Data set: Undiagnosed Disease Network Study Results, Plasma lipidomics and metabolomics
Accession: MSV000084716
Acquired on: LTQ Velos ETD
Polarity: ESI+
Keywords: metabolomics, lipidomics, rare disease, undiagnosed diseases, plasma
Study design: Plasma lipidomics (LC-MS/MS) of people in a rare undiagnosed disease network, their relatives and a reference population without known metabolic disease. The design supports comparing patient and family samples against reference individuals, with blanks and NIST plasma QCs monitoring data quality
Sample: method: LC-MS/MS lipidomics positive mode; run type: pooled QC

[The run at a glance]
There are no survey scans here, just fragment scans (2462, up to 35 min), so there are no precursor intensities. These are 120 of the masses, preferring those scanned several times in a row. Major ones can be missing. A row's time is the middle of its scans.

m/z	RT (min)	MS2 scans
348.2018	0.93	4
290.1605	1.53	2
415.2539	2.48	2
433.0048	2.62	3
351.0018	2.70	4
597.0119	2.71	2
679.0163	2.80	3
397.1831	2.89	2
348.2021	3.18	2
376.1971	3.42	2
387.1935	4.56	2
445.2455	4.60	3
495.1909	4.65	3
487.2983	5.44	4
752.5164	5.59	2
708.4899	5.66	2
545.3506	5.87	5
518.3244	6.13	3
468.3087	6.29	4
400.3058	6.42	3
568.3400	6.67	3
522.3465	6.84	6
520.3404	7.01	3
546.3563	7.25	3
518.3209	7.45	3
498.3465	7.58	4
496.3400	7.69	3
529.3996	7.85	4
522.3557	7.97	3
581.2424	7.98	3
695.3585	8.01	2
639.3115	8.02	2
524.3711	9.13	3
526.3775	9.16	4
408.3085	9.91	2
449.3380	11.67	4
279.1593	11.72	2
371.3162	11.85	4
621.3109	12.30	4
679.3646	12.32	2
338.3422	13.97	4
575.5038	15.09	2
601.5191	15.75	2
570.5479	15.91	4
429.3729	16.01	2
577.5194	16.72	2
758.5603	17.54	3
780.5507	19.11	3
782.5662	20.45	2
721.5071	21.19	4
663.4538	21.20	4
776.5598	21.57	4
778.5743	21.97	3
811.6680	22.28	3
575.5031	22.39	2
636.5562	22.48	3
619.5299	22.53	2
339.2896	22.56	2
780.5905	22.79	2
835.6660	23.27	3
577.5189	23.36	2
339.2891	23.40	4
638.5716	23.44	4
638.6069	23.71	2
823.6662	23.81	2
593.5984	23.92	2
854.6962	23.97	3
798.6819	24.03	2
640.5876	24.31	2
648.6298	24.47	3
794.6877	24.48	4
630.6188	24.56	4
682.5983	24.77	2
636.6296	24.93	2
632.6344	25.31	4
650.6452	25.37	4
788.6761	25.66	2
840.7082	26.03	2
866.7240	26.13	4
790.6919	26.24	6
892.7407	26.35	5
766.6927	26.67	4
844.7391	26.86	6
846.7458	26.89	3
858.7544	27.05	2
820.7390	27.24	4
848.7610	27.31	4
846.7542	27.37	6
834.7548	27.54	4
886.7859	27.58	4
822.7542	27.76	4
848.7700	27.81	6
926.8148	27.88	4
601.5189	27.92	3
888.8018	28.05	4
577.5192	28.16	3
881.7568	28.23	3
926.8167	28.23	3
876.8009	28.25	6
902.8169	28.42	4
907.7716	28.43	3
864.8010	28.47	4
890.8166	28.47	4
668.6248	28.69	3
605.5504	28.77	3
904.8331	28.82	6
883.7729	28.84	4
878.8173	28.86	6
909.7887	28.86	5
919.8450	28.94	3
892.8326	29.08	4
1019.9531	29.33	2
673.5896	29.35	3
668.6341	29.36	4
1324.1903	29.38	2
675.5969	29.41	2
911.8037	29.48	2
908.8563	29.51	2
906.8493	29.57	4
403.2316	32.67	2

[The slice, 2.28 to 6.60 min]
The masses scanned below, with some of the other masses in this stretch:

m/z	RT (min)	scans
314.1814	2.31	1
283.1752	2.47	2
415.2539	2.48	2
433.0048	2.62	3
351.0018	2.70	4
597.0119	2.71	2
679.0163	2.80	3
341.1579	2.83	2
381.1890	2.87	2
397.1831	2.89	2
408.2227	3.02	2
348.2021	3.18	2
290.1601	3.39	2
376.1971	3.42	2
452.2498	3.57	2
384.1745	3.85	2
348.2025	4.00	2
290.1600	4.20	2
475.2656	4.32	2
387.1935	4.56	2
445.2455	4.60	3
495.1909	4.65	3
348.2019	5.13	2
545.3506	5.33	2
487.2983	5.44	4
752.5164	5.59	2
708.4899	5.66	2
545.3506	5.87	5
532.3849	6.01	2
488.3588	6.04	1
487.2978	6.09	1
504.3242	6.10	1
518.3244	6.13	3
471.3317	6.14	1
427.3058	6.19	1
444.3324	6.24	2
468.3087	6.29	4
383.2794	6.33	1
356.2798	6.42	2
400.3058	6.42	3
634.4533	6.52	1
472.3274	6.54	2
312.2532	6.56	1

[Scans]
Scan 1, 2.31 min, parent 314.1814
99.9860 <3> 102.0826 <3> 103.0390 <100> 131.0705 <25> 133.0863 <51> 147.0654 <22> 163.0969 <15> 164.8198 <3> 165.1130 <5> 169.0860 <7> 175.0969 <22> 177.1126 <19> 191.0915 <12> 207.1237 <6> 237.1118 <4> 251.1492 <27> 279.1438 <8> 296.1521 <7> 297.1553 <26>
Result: Ion C12H28NO8+, likely [M+NH4]+ of C12H24O8; structure open.
Peak formulas, by exact mass:
- 297.1553 = C12H25O8+
- 279.1438 = C12H23O7+
- 251.1492 = C11H23O6+
- 207.1237 = C9H19O5+
- 177.1126 = C8H17O4+
- 169.0860 = C9H13O3+
- 165.1130 = C7H17O4+
- 163.0969 = C7H15O4+
- 147.0654 = C6H11O4+
- 133.0863 = C6H13O3+
- 131.0705 = C6H11O3+
- 103.0390 = C4H7O3+

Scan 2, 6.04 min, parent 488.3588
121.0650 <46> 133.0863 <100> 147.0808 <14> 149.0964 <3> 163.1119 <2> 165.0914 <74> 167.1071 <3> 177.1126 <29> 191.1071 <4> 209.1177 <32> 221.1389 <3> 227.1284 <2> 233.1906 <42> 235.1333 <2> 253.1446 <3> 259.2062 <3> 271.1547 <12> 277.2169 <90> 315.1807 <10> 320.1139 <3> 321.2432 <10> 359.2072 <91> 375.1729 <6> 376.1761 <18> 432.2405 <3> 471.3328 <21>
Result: Likely CC(C)(C)CC(C)(C)c1ccc(OCCOCCOCCOCCOCCOCCO)cc1 (C26H46O7, [M+NH4]+). Class: Benzene and substituted derivatives.
Peak formulas, by exact mass:
- 471.3328 = C26H47O7+
- 359.2072 = C18H31O7+ from *c1ccc(OCCOCCOCCOCCOCCOCCO)cc1
- 315.1807 = C16H27O6+
- 271.1547 = C14H23O5+
- 233.1906 = C16H25O+ from *CCOc1ccc(C(C)(C)CC(C)(C)C)cc1
- 209.1177 = C12H17O3+
- 191.1071 = C12H15O2+
- 165.0914 = C10H13O2+
- 147.0808 = C10H11O+
- 121.0650 = C8H9O+
Ranked candidates for C26H46O7 [M+NH4]+:
- CC(C)(C)CC(C)(C)c1ccc(OCCOCCOCCOCCOCCOCCO)cc1 (0.73)
- not listed (0.27)

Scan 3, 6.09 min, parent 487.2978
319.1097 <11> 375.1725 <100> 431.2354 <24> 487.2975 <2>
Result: Tentatively CC(C)(C)c1cc2c(c(C(C)(C)C)c1)OP(=O)(O)Oc1c(cc(C(C)(C)C)cc1C(C)(C)C)C2 (C29H43O4P, [M+H]+). Class: Organic phosphoric acids and derivatives.
Peak formulas, by exact mass:
- 487.2975 = C29H44O4P+ (precursor)
- 431.2354 = C25H36O4P+
- 375.1725 = C21H28O4P+
- 319.1097 = C17H20O4P+
Ranked candidates for C29H43O4P [M+H]+:
- CC(C)(C)c1cc2c(c(C(C)(C)C)c1)OP(=O)(O)Oc1c(cc(C(C)(C)C)cc1C(C)(C)C)C2 (0.52)
- CC(C)(C)c1ccc2c(C(C)(C)C)c1Cc1c(C(C)(C)C)ccc(c1C(C)(C)C)OP(=O)(O)O2 (0.04)
- COP1(=O)Oc2c(cc(C(C)(C)C)cc2C(C)(C)C)-c2cc(C(C)(C)C)cc(C(C)(C)C)c2O1 (0.04)
- CC(C)(C)c1cc2c(c(C(C)(C)C)c1)Cc1c(cc(C(C)(C)C)cc1C(C)(C)C)OP(=O)(O)O2 (0.04)
- not listed (0.36)

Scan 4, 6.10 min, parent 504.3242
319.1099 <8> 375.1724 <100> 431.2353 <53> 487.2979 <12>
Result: Elutes with scan 3, and the two masses fit one molecule, C29H43O4P, as [M+H]+ there and [M+NH4]+ here. The ion is then C29H47NO4P+.
Peak formulas, by exact mass:
- 487.2979 = C29H44O4P+
- 431.2353 = C25H36O4P+
- 375.1724 = C21H28O4P+
- 319.1099 = C17H20O4P+
Ranked candidates for C29H43O4P [M+NH4]+:
- CC(C)(C)c1cc2c(c(C(C)(C)C)c1)OP(=O)(O)Oc1c(cc(C(C)(C)C)cc1C(C)(C)C)C2 (0.47)
- not listed (0.53)

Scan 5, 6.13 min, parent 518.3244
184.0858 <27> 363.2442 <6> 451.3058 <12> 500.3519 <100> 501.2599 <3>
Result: The ion is C26H49NO7P+. A better scan would help confirm this. Some main peaks are unassigned, so the spectrum may be mixed.

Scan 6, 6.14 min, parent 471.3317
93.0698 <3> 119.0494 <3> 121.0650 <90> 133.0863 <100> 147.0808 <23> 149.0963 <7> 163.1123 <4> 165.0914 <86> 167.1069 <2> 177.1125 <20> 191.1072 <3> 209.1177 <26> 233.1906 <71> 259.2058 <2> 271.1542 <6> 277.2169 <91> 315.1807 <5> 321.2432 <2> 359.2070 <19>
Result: Tentatively CC(C)(C)CC(C)(C)c1ccc(OCCOCCOCCOCCOCCOCCO)cc1 (C26H46O7, [M+H]+).
Peak formulas, by exact mass:
- 359.2070 = C18H31O7+
- 315.1807 = C16H27O6+
- 277.2169 = C18H29O2+
- 271.1542 = C14H23O5+
- 233.1906 = C16H25O+
- 209.1177 = C12H17O3+
- 165.0914 = C10H13O2+
- 149.0963 = C10H13O+
- 147.0808 = C10H11O+
- 121.0650 = C8H9O+
Ranked candidates for C26H46O7 [M+H]+:
- CC(C)(C)CC(C)(C)c1ccc(OCCOCCOCCOCCOCCOCCO)cc1 (0.67)
- not listed (0.33)

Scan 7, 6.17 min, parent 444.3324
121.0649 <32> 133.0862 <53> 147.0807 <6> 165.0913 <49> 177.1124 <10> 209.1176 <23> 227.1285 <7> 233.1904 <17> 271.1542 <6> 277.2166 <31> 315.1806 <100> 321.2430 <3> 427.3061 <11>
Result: Likely CC(C)(C)CC(C)(C)c1ccc(OCCOCCOCCOCCOCCO)cc1 (C24H42O6, [M+NH4]+). Class: Benzene and substituted derivatives.
Peak formulas, by exact mass:
- 427.3061 = C24H43O6+
- 315.1806 = C16H27O6+ from *c1ccc(OCCOCCOCCOCCOCCO)cc1
- 271.1542 = C14H23O5+
- 233.1904 = C16H25O+ from *CCOc1ccc(C(C)(C)CC(C)(C)C)cc1
- 227.1285 = C12H19O4+
- 209.1176 = C12H17O3+
- 165.0913 = C10H13O2+
- 147.0807 = C10H11O+
- 121.0649 = C8H9O+
Ranked candidates for C24H42O6 [M+NH4]+:
- CC(C)(C)CC(C)(C)c1ccc(OCCOCCOCCOCCOCCO)cc1 (0.71)
- CCCCCC(C)(C)c1ccc(OCCOCCOCCOCCOCCO)cc1 (0.04)
- not listed (0.25)

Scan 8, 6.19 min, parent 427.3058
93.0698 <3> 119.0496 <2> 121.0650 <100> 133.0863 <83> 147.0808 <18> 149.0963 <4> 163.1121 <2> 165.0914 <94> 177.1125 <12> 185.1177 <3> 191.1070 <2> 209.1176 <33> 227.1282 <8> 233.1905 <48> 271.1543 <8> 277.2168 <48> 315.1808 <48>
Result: Comes out with scan 7, and together they fit one molecule, C24H42O6, as [M+NH4]+ there and [M+H]+ here. Tentatively CC(C)(C)CC(C)(C)c1ccc(OCCOCCOCCOCCOCCO)cc1 (C24H42O6, [M+H]+). Class: Benzene and substituted derivatives.
Peak formulas, by exact mass:
- 315.1808 = C16H27O6+
- 277.2168 = C18H29O2+
- 271.1543 = C14H23O5+
- 233.1905 = C16H25O+
- 227.1282 = C12H19O4+
- 209.1176 = C12H17O3+
- 165.0914 = C10H13O2+
- 147.0808 = C10H11O+
- 121.0650 = C8H9O+
Ranked candidates for C24H42O6 [M+H]+:
- CC(C)(C)CC(C)(C)c1ccc(OCCOCCOCCOCCOCCO)cc1 (0.69)
- CCCCCC(C)(C)c1ccc(OCCOCCOCCOCCOCCO)cc1 (0.04)
- not listed (0.27)

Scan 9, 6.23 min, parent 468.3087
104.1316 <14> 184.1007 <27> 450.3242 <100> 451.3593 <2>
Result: Best ion formula, uncertain: C22H47NO7P+. Some main peaks are unassigned, so the spectrum may be mixed.

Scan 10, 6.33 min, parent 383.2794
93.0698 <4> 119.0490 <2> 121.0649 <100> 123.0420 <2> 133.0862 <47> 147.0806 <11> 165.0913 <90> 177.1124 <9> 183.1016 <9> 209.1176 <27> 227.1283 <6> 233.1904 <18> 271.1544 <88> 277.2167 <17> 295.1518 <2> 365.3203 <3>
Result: Likely Triton X-45(n=4), CC(C)(C)CC(C)(C)c1ccc(OCCOCCOCCOCCO)cc1 (C22H38O5, [M+H]+). Class: Benzene and substituted derivatives.
Peak formulas, by exact mass:
- 277.2167 = C18H29O2+ from *CCOCCOc1ccc(C(C)(C)CC(C)(C)C)cc1
- 271.1544 = C14H23O5+ from *c1ccc(OCCOCCOCCOCCO)cc1
- 233.1904 = C16H25O+ from *CCOc1ccc(C(C)(C)CC(C)(C)C)cc1
- 227.1283 = C12H19O4+
- 209.1176 = C12H17O3+
- 183.1016 = C10H15O3+
- 165.0913 = C10H13O2+
- 147.0806 = C10H11O+
- 121.0649 = C8H9O+
Ranked candidates for C22H38O5 [M+H]+:
- Triton X-45(n=4), CC(C)(C)CC(C)(C)c1ccc(OCCOCCOCCOCCO)cc1 (0.75)
- not listed (0.25)

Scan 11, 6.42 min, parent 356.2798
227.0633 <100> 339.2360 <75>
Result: Best ion formula, uncertain: C20H38NO4+. Some main peaks are unassigned, so the spectrum may be mixed.

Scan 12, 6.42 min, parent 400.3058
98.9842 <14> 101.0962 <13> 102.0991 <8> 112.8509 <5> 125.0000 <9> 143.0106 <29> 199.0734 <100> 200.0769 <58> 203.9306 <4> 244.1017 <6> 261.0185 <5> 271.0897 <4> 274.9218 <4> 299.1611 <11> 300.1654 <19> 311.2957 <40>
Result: Best ion formula, uncertain: C22H42NO5+. A better scan would help confirm this.

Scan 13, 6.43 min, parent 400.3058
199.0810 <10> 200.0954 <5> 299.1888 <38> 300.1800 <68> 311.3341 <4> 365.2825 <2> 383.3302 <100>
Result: Best ion formula, uncertain: C22H42NO5+. Some main peaks are unassigned, so the spectrum may be mixed.

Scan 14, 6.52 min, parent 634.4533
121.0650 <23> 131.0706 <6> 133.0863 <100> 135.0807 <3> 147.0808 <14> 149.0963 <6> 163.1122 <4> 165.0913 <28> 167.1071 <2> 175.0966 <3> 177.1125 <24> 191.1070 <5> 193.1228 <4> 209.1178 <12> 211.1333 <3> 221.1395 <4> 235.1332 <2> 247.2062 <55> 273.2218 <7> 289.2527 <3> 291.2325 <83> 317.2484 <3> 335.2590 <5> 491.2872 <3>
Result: Tentatively Nonoxynol-9, CCCCCCCCCc1ccc(OCCOCCOCCOCCOCCOCCOCCOCCOCCO)cc1 (C33H60O10, [M+NH4]+). Class: Phenol ethers.
Peak formulas, by exact mass:
- 335.2590 = C21H35O3+
- 291.2325 = C19H31O2+
- 273.2218 = C19H29O+
- 247.2062 = C17H27O+
- 209.1178 = C12H17O3+
- 191.1070 = C12H15O2+
- 177.1125 = C8H17O4+
- 165.0913 = C10H13O2+
- 163.1122 = C11H15O+
- 149.0963 = C10H13O+
- 147.0808 = C10H11O+
- 133.0863 = C6H13O3+
- 131.0706 = C6H11O3+
- 121.0650 = C8H9O+
Ranked candidates for C33H60O10 [M+NH4]+:
- Nonoxynol-9, CCCCCCCCCc1ccc(OCCOCCOCCOCCOCCOCCOCCOCCOCCO)cc1 (0.52)
- CCC(C)CCC(CC)c1ccc(OCCOCCOCCOCCOCCOCCOCCOCCOCCO)cc1 (0.07)
- CCC(C)CC(C)(CC)c1ccc(OCCOCCOCCOCCOCCOCCOCCOCCOCCO)cc1 (0.06)
- CCCCCCC(C)(C)c1ccc(OCCOCCOCCOCCOCCOCCOCCOCCOCCO)cc1 (0.05)
- not listed (0.30)

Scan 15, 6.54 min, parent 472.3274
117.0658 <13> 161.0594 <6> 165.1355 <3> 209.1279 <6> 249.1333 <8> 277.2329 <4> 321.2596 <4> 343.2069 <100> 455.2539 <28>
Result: The ion is C25H46NO7+. A better scan would help confirm this. Some main peaks are unassigned, so the spectrum may be mixed.

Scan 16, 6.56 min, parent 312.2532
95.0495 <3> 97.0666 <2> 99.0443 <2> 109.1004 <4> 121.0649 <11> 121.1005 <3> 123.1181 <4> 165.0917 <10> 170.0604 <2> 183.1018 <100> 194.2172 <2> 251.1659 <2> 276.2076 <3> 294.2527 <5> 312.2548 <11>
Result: Likely NP-40, CC(C)(C)CC(C)(C)c1ccc(OCCOCCO)cc1 (C18H30O3, [M+NH4]+).
Peak formulas, by exact mass:
- 312.2548 = C18H34NO3+ (precursor)
- 183.1018 = C10H15O3+ from *c1ccc(OCCOCCO)cc1
- 165.0917 = C10H13O2+
- 121.0649 = C8H9O+
- 109.1004 = C8H13+
Ranked candidates for C18H30O3 [M+NH4]+:
- NP-40, CC(C)(C)CC(C)(C)c1ccc(OCCOCCO)cc1 (0.74)
- not listed (0.26)

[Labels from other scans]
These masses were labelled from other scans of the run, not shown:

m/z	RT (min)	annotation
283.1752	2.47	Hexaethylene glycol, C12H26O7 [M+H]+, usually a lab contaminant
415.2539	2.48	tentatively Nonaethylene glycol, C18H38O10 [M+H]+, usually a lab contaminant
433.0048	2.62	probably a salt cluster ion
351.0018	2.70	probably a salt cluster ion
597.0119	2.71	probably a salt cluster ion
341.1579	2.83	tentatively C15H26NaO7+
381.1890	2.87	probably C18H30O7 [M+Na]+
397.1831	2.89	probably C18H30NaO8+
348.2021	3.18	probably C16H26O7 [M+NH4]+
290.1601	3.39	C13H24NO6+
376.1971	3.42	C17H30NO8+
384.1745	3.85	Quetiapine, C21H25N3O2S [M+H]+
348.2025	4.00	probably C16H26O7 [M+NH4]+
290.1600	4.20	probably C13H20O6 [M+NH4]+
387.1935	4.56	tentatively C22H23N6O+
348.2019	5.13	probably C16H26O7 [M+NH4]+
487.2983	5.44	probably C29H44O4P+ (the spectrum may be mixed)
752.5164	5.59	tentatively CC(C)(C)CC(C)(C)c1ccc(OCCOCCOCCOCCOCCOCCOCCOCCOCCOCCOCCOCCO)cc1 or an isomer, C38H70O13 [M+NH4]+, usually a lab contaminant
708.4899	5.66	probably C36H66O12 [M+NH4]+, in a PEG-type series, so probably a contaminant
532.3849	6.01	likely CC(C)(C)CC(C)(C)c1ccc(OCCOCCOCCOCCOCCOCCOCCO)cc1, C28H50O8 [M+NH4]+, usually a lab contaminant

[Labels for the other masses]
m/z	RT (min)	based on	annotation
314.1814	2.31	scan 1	probably C12H24O8 [M+NH4]+
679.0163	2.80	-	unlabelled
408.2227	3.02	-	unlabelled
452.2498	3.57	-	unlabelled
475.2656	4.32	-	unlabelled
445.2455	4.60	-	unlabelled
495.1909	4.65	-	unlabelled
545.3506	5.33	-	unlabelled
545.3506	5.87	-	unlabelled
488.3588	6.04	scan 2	likely CC(C)(C)CC(C)(C)c1ccc(OCCOCCOCCOCCOCCOCCO)cc1, C26H46O7 [M+NH4]+, usually a lab contaminant
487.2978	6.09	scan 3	tentatively CC(C)(C)c1cc2c(c(C(C)(C)C)c1)OP(=O)(O)Oc1c(cc(C(C)(C)C)cc1C(C)(C)C)C2, C29H43O4P [M+H]+, usually a lab contaminant
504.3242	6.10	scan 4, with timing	probably [M+NH4]+ of the molecule that gives 487.2978 (C29H43O4P), usually a lab contaminant
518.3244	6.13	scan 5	probably C26H49NO7P+ (the spectrum may be mixed)
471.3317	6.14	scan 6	tentatively CC(C)(C)CC(C)(C)c1ccc(OCCOCCOCCOCCOCCOCCO)cc1, C26H46O7 [M+H]+, usually a lab contaminant
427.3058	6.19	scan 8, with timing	probably [M+H]+ of the molecule that gives 444.3324 (likely CC(C)(C)CC(C)(C)c1ccc(OCCOCCOCCOCCOCCO)cc1), usually a lab contaminant
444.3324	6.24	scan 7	likely CC(C)(C)CC(C)(C)c1ccc(OCCOCCOCCOCCOCCO)cc1, C24H42O6 [M+NH4]+, usually a lab contaminant
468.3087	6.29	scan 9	tentatively C22H47NO7P+ (the spectrum may be mixed)
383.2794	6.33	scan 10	likely Triton X-45(n=4), C22H38O5 [M+H]+, usually a lab contaminant
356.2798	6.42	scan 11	tentatively C20H38NO4+ (the spectrum may be mixed), in a PEG-type series, so probably a contaminant
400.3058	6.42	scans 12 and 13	tentatively C22H42NO5+, in a PEG-type series, so probably a contaminant
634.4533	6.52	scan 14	tentatively Nonoxynol-9, C33H60O10 [M+NH4]+, usually a lab contaminant
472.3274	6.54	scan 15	probably C25H46NO7+ (the spectrum may be mixed)
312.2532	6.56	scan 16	likely NP-40, C18H30O3 [M+NH4]+, usually a lab contaminant

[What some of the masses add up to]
- At 6.09 min, 2 masses probably come from one molecule, tentatively CC(C)(C)c1cc2c(c(C(C)(C)C)c1)OP(=O)(O)Oc1c(cc(C(C)(C)C)cc1C(C)(C)C)C2 (C29H43O4P), usually a lab contaminant: 487.2978 [M+H]+ and 504.3242 [M+NH4]+.
- At 6.24 min, 2 masses probably come from one molecule, likely CC(C)(C)CC(C)(C)c1ccc(OCCOCCOCCOCCOCCO)cc1 (C24H42O6), usually a lab contaminant: 444.3324 [M+NH4]+ and 427.3058 [M+H]+.